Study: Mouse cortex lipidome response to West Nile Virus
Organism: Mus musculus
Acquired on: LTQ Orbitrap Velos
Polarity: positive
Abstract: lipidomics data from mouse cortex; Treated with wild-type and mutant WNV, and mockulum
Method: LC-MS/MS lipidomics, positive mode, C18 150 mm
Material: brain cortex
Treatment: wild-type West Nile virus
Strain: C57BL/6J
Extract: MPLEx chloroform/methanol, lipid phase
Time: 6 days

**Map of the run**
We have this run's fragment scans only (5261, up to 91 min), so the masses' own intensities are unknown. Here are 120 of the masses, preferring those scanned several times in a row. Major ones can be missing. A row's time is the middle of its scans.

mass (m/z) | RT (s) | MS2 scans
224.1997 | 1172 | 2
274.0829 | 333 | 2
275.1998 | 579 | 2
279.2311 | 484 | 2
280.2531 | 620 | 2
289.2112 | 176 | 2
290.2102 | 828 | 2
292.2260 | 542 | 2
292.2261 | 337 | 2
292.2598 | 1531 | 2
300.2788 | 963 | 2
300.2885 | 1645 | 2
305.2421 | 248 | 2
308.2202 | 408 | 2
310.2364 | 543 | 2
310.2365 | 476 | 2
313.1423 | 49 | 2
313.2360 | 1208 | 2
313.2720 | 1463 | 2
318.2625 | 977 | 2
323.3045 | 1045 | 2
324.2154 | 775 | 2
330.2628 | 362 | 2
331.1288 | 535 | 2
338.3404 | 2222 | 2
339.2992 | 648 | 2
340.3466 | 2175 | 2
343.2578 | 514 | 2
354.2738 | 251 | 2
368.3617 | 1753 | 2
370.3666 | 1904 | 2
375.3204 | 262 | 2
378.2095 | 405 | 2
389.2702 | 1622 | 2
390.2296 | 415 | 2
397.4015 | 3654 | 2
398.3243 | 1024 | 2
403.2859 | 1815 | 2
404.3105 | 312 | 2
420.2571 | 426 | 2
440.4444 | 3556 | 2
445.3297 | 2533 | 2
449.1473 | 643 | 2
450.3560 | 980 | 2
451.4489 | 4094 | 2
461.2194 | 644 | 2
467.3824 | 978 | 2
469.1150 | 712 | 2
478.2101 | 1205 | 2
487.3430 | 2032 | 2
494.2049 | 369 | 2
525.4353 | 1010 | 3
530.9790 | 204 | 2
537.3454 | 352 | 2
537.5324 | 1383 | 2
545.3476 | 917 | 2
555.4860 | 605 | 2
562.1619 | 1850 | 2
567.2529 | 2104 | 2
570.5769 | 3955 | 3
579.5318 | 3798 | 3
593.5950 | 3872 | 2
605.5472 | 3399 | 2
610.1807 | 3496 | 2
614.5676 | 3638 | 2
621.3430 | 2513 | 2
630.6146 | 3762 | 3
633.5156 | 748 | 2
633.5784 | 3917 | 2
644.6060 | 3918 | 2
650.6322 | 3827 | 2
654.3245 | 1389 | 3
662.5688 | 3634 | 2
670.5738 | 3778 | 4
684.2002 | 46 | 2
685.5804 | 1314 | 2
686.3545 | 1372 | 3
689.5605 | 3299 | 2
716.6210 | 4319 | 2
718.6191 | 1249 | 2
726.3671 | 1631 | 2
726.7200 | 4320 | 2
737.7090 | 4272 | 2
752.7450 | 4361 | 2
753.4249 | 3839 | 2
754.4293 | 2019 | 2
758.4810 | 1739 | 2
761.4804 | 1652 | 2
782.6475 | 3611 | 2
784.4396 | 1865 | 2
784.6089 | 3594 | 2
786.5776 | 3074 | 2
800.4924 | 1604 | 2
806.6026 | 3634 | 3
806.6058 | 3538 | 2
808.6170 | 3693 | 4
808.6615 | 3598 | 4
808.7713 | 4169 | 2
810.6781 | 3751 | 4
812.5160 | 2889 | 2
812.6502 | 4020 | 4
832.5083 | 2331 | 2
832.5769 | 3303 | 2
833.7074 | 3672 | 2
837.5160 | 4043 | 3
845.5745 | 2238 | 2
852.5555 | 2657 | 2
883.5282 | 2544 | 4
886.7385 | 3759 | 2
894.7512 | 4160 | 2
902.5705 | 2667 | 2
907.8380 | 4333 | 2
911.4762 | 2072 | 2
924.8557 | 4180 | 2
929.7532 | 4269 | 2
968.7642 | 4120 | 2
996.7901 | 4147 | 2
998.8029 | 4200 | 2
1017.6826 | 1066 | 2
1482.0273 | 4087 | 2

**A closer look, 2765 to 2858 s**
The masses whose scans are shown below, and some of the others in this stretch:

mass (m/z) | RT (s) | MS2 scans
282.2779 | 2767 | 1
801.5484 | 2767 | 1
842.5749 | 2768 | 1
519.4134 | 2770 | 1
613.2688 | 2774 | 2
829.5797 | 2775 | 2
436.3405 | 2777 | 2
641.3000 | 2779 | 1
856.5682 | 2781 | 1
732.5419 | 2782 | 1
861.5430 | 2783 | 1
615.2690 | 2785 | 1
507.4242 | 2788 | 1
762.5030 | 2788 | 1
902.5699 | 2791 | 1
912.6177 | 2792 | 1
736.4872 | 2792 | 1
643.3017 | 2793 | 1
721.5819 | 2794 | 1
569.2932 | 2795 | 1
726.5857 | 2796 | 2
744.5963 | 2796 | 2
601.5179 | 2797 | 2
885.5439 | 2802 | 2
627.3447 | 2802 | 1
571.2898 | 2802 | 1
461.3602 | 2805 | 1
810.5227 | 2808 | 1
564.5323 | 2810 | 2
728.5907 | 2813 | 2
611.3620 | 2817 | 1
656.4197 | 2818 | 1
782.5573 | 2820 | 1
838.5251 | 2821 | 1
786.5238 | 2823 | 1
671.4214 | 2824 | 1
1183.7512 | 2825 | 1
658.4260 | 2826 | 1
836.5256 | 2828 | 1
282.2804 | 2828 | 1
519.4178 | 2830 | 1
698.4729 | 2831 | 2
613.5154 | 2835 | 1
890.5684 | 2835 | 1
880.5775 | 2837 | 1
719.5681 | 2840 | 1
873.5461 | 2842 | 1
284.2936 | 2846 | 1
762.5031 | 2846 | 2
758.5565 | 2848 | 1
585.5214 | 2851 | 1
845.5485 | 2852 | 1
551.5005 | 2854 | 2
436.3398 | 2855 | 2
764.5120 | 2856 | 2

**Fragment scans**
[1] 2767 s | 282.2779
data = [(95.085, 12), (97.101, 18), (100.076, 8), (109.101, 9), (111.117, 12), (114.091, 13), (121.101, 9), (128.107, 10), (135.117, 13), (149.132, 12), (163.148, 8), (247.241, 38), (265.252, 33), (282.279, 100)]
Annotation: A weak lead: FA 18:1 amide, C18H35NO, [M+H]+.
Annotated peaks:
  282.279 C18H36NO+ (precursor)
  265.252 C18H33O+ loss of NH3
  247.241 C18H31+ loss of H2O + NH3
  149.132 C11H17+
  135.117 C10H15+
  128.107 C7H14NO+ loss of C11H22
  121.101 C9H13+
  114.091 C6H12NO+ loss of C12H24
  111.117 C8H15+ loss of C10H21NO
  109.101 C8H13+ loss of C10H23NO
  100.076 C5H10NO+ loss of C13H26
  97.101 C7H13+ loss of C11H23NO
  95.085 C7H11+ loss of C11H25NO

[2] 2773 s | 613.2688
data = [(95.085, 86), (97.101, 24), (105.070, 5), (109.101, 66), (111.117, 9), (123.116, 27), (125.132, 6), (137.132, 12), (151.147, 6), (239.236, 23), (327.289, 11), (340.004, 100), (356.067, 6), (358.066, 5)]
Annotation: Fragments with one fitting formula: 151.147 C11H19+, 137.132 C10H17+, 125.132 C9H17+, 123.116 C9H15+, 111.117 C8H15+, 109.101 C8H13+, 97.101 C7H13+, 95.085 C7H11+.

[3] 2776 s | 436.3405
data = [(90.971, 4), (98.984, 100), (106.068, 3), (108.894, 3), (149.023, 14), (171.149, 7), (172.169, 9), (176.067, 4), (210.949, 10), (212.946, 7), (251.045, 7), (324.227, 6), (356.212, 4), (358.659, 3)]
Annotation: Ion formula probably C26H46NO4+. This scan alone may not settle the call. Much of the strong signal is not assigned to this ion.

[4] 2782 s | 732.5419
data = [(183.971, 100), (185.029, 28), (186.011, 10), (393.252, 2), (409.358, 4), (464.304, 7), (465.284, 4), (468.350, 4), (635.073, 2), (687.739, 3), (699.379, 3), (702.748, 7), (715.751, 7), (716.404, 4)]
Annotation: Ion formula probably C40H77NO8P+. The selected precursor is its M+2 isotope peak.

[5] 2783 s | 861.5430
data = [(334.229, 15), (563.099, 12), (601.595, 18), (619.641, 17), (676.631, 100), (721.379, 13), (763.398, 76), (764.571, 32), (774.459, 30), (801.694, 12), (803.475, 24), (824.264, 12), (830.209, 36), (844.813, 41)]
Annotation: Ion formula probably C48H79NO10P+. The selected precursor is its M+1 isotope peak.

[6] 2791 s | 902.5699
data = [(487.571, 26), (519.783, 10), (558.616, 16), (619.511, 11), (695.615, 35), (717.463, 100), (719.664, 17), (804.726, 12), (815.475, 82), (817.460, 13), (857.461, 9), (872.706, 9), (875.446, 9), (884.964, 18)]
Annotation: Ion formula probably C47H85NO13P+. This ion alone may not settle the call.

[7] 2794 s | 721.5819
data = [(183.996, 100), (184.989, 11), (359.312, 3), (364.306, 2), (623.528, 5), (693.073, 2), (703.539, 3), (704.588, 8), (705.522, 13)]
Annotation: Ion formula probably C39H82N2O7P+. This scan alone may not settle the call.

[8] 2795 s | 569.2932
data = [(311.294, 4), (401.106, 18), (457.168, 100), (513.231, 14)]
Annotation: Losses from the precursor: C4H8 to 513.231. Formula candidates: C29H45O11+ 0.76. Top candidate: [M+H]+ of C29H44O11. Under C29H45O11+: peaks explained: 513.231 C25H37O11+, 457.168 C21H29O11+, 401.106 C17H21O11+.

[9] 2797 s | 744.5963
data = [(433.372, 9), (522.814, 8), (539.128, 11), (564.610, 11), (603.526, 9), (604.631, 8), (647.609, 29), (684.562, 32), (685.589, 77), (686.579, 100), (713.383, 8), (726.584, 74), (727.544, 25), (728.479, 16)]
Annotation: Ion formula probably C42H82NO9+. This scan alone may not settle the call.

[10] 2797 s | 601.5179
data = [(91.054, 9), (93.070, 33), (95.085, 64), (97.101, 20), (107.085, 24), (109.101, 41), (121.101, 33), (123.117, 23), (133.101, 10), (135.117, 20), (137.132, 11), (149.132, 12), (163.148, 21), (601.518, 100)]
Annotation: C39H69O4+; most likely C39H70O5 as [M+H-H2O]+. No structure assigned.
Annotated peaks:
  601.518 C39H69O4+ (precursor)
  163.148 C12H19+
  149.132 C11H17+
  137.132 C10H17+
  135.117 C10H15+
  133.101 C10H13+
  123.117 C9H15+
  121.101 C9H13+
  109.101 C8H13+
  107.085 C8H11+
  97.101 C7H13+
  95.085 C7H11+
  93.070 C7H9+
  91.054 C7H7+

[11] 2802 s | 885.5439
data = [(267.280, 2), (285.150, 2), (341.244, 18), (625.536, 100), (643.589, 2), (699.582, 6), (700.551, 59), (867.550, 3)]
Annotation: C47H82O13P+; most likely C47H81O13P as [M+H]+. No structure assigned. Class: Glycerophospholipids. This scan alone may not settle the call.
Annotated peaks:
  700.551 C44H77O4P+•
  341.244 C16H38O5P+

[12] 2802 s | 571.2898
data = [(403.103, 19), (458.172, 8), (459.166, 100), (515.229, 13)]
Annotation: [M+Na]+ of C27H50O7P2; best candidate, uncertain: Belfosdil, CCCCOP(=O)(CC(CCOc1ccccc1)CP(=O)(OCCCC)OCCCC)OCCCC. Class: Organic phosphonic acids and derivatives.
Annotated peaks:
  515.229 C23H42NaO7P2+ loss of C4H8
  459.166 C19H34NaO7P2+ loss of C8H16
  403.103 C15H26NaO7P2+ loss of C12H24
Structure candidates for C27H50O7P2 [M+Na]+, most likely first:
  Belfosdil, CCCCOP(=O)(CC(CCOc1ccccc1)CP(=O)(OCCCC)OCCCC)OCCCC (0.57)
  something else (0.43)

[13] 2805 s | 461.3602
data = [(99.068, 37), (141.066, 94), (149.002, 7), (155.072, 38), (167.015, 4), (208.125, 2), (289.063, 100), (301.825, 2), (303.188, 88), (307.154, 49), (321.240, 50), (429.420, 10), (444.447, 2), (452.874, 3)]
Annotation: Ion formula probably C29H49O4+. This ion alone may not settle the call. Much of the strong signal is not assigned to this ion.

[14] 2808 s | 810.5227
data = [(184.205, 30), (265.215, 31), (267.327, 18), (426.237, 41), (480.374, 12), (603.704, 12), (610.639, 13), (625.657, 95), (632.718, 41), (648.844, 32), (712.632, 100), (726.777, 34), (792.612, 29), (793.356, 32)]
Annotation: Ion formula probably C44H77NO10P+. Much of the strong signal is not assigned to this ion.

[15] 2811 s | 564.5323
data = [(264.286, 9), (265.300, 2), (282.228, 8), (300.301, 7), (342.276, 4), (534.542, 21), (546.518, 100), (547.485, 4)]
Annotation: Ion formula probably C36H70NO3+.

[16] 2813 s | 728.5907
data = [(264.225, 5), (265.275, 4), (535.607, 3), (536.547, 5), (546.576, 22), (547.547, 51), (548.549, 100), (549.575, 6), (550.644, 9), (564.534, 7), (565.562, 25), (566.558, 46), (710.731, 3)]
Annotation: Ion formula probably C42H80NO8+. The selected precursor is its M+2 isotope peak.

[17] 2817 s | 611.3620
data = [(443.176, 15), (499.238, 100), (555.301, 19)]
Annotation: Ion formula probably C40H52O3P+. Class: Benzene and substituted derivatives.
Annotated peaks:
  555.301 C36H44O3P+ loss of C4H8
  499.238 C32H36O3P+ loss of C8H16
  443.176 C28H28O3P+ loss of C12H24
Structure candidates for C40H51O3P [M+H]+, most likely first:
  CC(C)(C)c1ccc(OP(Oc2ccc(-c3ccccc3)cc2)Oc2ccc(C(C)(C)C)cc2C(C)(C)C)c(C(C)(C)C)c1 (in silico) (0.10)
  something else (0.90)

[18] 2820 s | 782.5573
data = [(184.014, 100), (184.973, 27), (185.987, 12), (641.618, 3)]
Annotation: Ion formula probably C44H79NO8P+. The selected precursor is its M+2 isotope peak.

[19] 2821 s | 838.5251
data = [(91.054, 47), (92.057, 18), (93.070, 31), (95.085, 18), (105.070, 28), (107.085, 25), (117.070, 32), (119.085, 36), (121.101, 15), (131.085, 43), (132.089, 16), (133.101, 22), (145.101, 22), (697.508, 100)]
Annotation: Ion formula probably C49H75NO8P+. The selected precursor is its M+2 isotope peak.

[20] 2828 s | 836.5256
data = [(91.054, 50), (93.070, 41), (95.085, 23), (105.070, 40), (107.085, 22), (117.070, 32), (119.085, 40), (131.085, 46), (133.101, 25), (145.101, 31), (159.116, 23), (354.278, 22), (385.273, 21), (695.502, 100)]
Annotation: Fragments with one fitting formula: 159.116 C12H15+, 145.101 C11H13+, 133.101 C10H13+, 131.085 C10H11+, 119.085 C9H11+, 117.070 C9H9+, 107.085 C8H11+, 105.070 C8H9+, 95.085 C7H11+, 93.070 C7H9+, 91.054 C7H7+.

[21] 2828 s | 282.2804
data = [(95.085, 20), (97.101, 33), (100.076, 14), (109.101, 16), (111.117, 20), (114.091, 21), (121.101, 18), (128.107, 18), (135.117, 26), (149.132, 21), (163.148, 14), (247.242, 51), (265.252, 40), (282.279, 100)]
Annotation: Probably FA 18:1 amide, C18H35NO, as [M+H]+.
Annotated peaks:
  282.279 C18H36NO+ (precursor)
  265.252 C18H33O+ loss of NH3
  247.242 C18H31+ loss of H2O + NH3
  149.132 C11H17+
  135.117 C10H15+
  128.107 C7H14NO+ loss of C11H22
  121.101 C9H13+
  114.091 C6H12NO+ loss of C12H24
  111.117 C8H15+ loss of C10H21NO
  109.101 C8H13+ loss of C10H23NO
  100.076 C5H10NO+ loss of C13H26
  97.101 C7H13+ loss of C11H23NO
  95.085 C7H11+ loss of C11H25NO

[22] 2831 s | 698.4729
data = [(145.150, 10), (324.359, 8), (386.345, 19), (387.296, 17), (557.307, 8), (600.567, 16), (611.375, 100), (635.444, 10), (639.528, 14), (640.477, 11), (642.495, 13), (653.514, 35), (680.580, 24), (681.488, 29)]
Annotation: Ion formula probably C38H69NO8P+.

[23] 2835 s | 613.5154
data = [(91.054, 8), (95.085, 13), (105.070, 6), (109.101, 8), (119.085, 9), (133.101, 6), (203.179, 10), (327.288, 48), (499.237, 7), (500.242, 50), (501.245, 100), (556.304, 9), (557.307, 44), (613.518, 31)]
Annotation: Ion formula probably C40H69O4+. Much of the strong signal is not assigned to this ion.

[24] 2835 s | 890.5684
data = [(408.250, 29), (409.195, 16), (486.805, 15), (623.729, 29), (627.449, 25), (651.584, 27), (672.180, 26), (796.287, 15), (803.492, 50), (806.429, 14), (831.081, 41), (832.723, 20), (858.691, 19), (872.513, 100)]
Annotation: Ion formula probably C46H85NO13P+. This ion alone may not settle the call.

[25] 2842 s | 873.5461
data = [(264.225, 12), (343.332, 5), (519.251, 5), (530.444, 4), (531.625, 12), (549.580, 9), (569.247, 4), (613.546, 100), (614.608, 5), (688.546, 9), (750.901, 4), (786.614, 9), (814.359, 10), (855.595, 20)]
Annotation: A weak lead: PI 37:4, C46H81O13P, [M+H]+. This scan alone may not settle the call.

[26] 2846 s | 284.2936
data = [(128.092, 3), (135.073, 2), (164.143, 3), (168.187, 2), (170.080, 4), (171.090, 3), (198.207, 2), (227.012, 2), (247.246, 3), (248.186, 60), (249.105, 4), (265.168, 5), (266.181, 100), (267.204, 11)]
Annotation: Ion formula probably C18H38NO+. Much of the strong signal is not assigned to this ion.

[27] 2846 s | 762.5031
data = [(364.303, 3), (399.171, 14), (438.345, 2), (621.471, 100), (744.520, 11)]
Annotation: Ion formula probably C43H73NO8P+.

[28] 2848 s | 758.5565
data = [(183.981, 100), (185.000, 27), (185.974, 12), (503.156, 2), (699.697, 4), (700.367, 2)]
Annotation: Ion formula probably C42H79NO8P+. The selected precursor is its M+2 isotope peak.

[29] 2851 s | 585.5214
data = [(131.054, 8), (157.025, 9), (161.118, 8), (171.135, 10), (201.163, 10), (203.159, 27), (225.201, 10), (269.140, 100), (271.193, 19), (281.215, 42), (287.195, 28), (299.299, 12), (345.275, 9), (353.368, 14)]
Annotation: Ion formula probably C39H69O3+. This scan alone may not settle the call. Much of the strong signal is not assigned to this ion.

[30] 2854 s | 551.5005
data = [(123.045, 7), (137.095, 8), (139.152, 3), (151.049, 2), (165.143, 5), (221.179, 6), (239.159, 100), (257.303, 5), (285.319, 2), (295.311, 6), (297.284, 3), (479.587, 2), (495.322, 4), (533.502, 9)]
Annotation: The ion is C35H67O4+. This scan alone may not settle the call.

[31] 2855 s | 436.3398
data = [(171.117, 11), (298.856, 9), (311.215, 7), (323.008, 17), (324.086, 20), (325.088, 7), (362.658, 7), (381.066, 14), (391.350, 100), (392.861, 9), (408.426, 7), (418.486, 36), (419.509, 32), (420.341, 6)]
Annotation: Ion formula probably C26H46NO4+. Much of the strong signal is not assigned to this ion.

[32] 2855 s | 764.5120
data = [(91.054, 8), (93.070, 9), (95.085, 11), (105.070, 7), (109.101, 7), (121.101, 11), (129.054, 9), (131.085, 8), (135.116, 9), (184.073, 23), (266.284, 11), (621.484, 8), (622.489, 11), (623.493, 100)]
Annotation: Losses from the precursor: C2H8NO4P to 623.493. Fragments with one fitting formula: 135.116 C10H15+, 131.085 C10H11+, 121.101 C9H13+, 109.101 C8H13+, 105.070 C8H9+, 95.085 C7H11+, 93.070 C7H9+, 91.054 C7H7+.

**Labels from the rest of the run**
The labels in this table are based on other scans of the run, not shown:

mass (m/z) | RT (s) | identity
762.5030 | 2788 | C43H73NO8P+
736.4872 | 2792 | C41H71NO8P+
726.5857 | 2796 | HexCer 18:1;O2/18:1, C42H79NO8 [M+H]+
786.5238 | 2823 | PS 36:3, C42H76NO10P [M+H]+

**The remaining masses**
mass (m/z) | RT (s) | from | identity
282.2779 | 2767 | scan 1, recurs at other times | tentatively FA 18:1 amide, C18H35NO [M+H]+, usually a lab contaminant (perhaps background, or a peak's tail)
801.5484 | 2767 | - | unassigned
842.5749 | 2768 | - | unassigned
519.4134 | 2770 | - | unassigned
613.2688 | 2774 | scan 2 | unassigned
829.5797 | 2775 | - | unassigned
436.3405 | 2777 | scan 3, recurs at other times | tentatively C26H46NO4+ (the spectrum may be mixed) (perhaps background, or a peak's tail)
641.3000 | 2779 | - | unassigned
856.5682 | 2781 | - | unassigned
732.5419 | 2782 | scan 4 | perhaps an isotope peak of C40H77NO8P+
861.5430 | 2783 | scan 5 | perhaps an isotope peak of C48H79NO10P+
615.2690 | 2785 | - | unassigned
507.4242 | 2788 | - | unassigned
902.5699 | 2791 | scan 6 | tentatively C47H85NO13P+
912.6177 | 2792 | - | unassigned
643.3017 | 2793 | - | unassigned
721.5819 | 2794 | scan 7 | tentatively C39H82N2O7P+
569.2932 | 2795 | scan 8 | unassigned
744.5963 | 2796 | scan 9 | tentatively C42H82NO9+
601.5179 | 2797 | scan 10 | probably C39H70O5 [M+H-H2O]+
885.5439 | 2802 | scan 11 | probably C47H81O13P [M+H]+
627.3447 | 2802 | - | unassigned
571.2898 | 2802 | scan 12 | tentatively Belfosdil, C27H50O7P2 [M+Na]+
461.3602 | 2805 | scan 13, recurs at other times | tentatively C29H49O4+ (the spectrum may be mixed) (perhaps background, or a peak's tail)
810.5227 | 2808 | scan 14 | tentatively C44H77NO10P+ (the spectrum may be mixed)
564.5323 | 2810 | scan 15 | tentatively C36H70NO3+
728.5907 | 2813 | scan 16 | perhaps an isotope peak of C42H80NO8+
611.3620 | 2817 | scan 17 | tentatively C40H52O3P+
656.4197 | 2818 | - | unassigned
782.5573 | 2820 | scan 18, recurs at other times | perhaps an isotope peak of C44H79NO8P+ (perhaps background, or a peak's tail)
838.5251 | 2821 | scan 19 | perhaps an isotope peak of C49H75NO8P+
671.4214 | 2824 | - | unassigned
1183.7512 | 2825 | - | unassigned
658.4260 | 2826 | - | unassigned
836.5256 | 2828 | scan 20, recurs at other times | unassigned (perhaps background, or a peak's tail)
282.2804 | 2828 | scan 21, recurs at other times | likely FA 18:1 amide, C18H35NO [M+H]+, usually a lab contaminant (perhaps background, or a peak's tail)
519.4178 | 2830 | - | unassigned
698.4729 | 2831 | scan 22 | tentatively C38H69NO8P+
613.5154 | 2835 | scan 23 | tentatively C40H69O4+ (the spectrum may be mixed)
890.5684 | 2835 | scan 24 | tentatively C46H85NO13P+
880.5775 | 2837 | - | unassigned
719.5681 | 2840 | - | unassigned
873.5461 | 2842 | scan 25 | tentatively PI 37:4, C46H81O13P [M+H]+
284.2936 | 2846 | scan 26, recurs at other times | tentatively C18H38NO+ (the spectrum may be mixed) (perhaps background, or a peak's tail)
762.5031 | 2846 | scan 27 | tentatively C43H73NO8P+
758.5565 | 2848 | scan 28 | perhaps an isotope peak of C42H79NO8P+
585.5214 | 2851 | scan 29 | tentatively C39H69O3+ (the spectrum may be mixed)
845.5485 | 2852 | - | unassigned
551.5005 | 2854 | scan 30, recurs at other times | probably C35H67O4+ (perhaps background, or a peak's tail)
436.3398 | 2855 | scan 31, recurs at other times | tentatively C26H46NO4+ (the spectrum may be mixed) (perhaps background, or a peak's tail)
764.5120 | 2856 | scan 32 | unassigned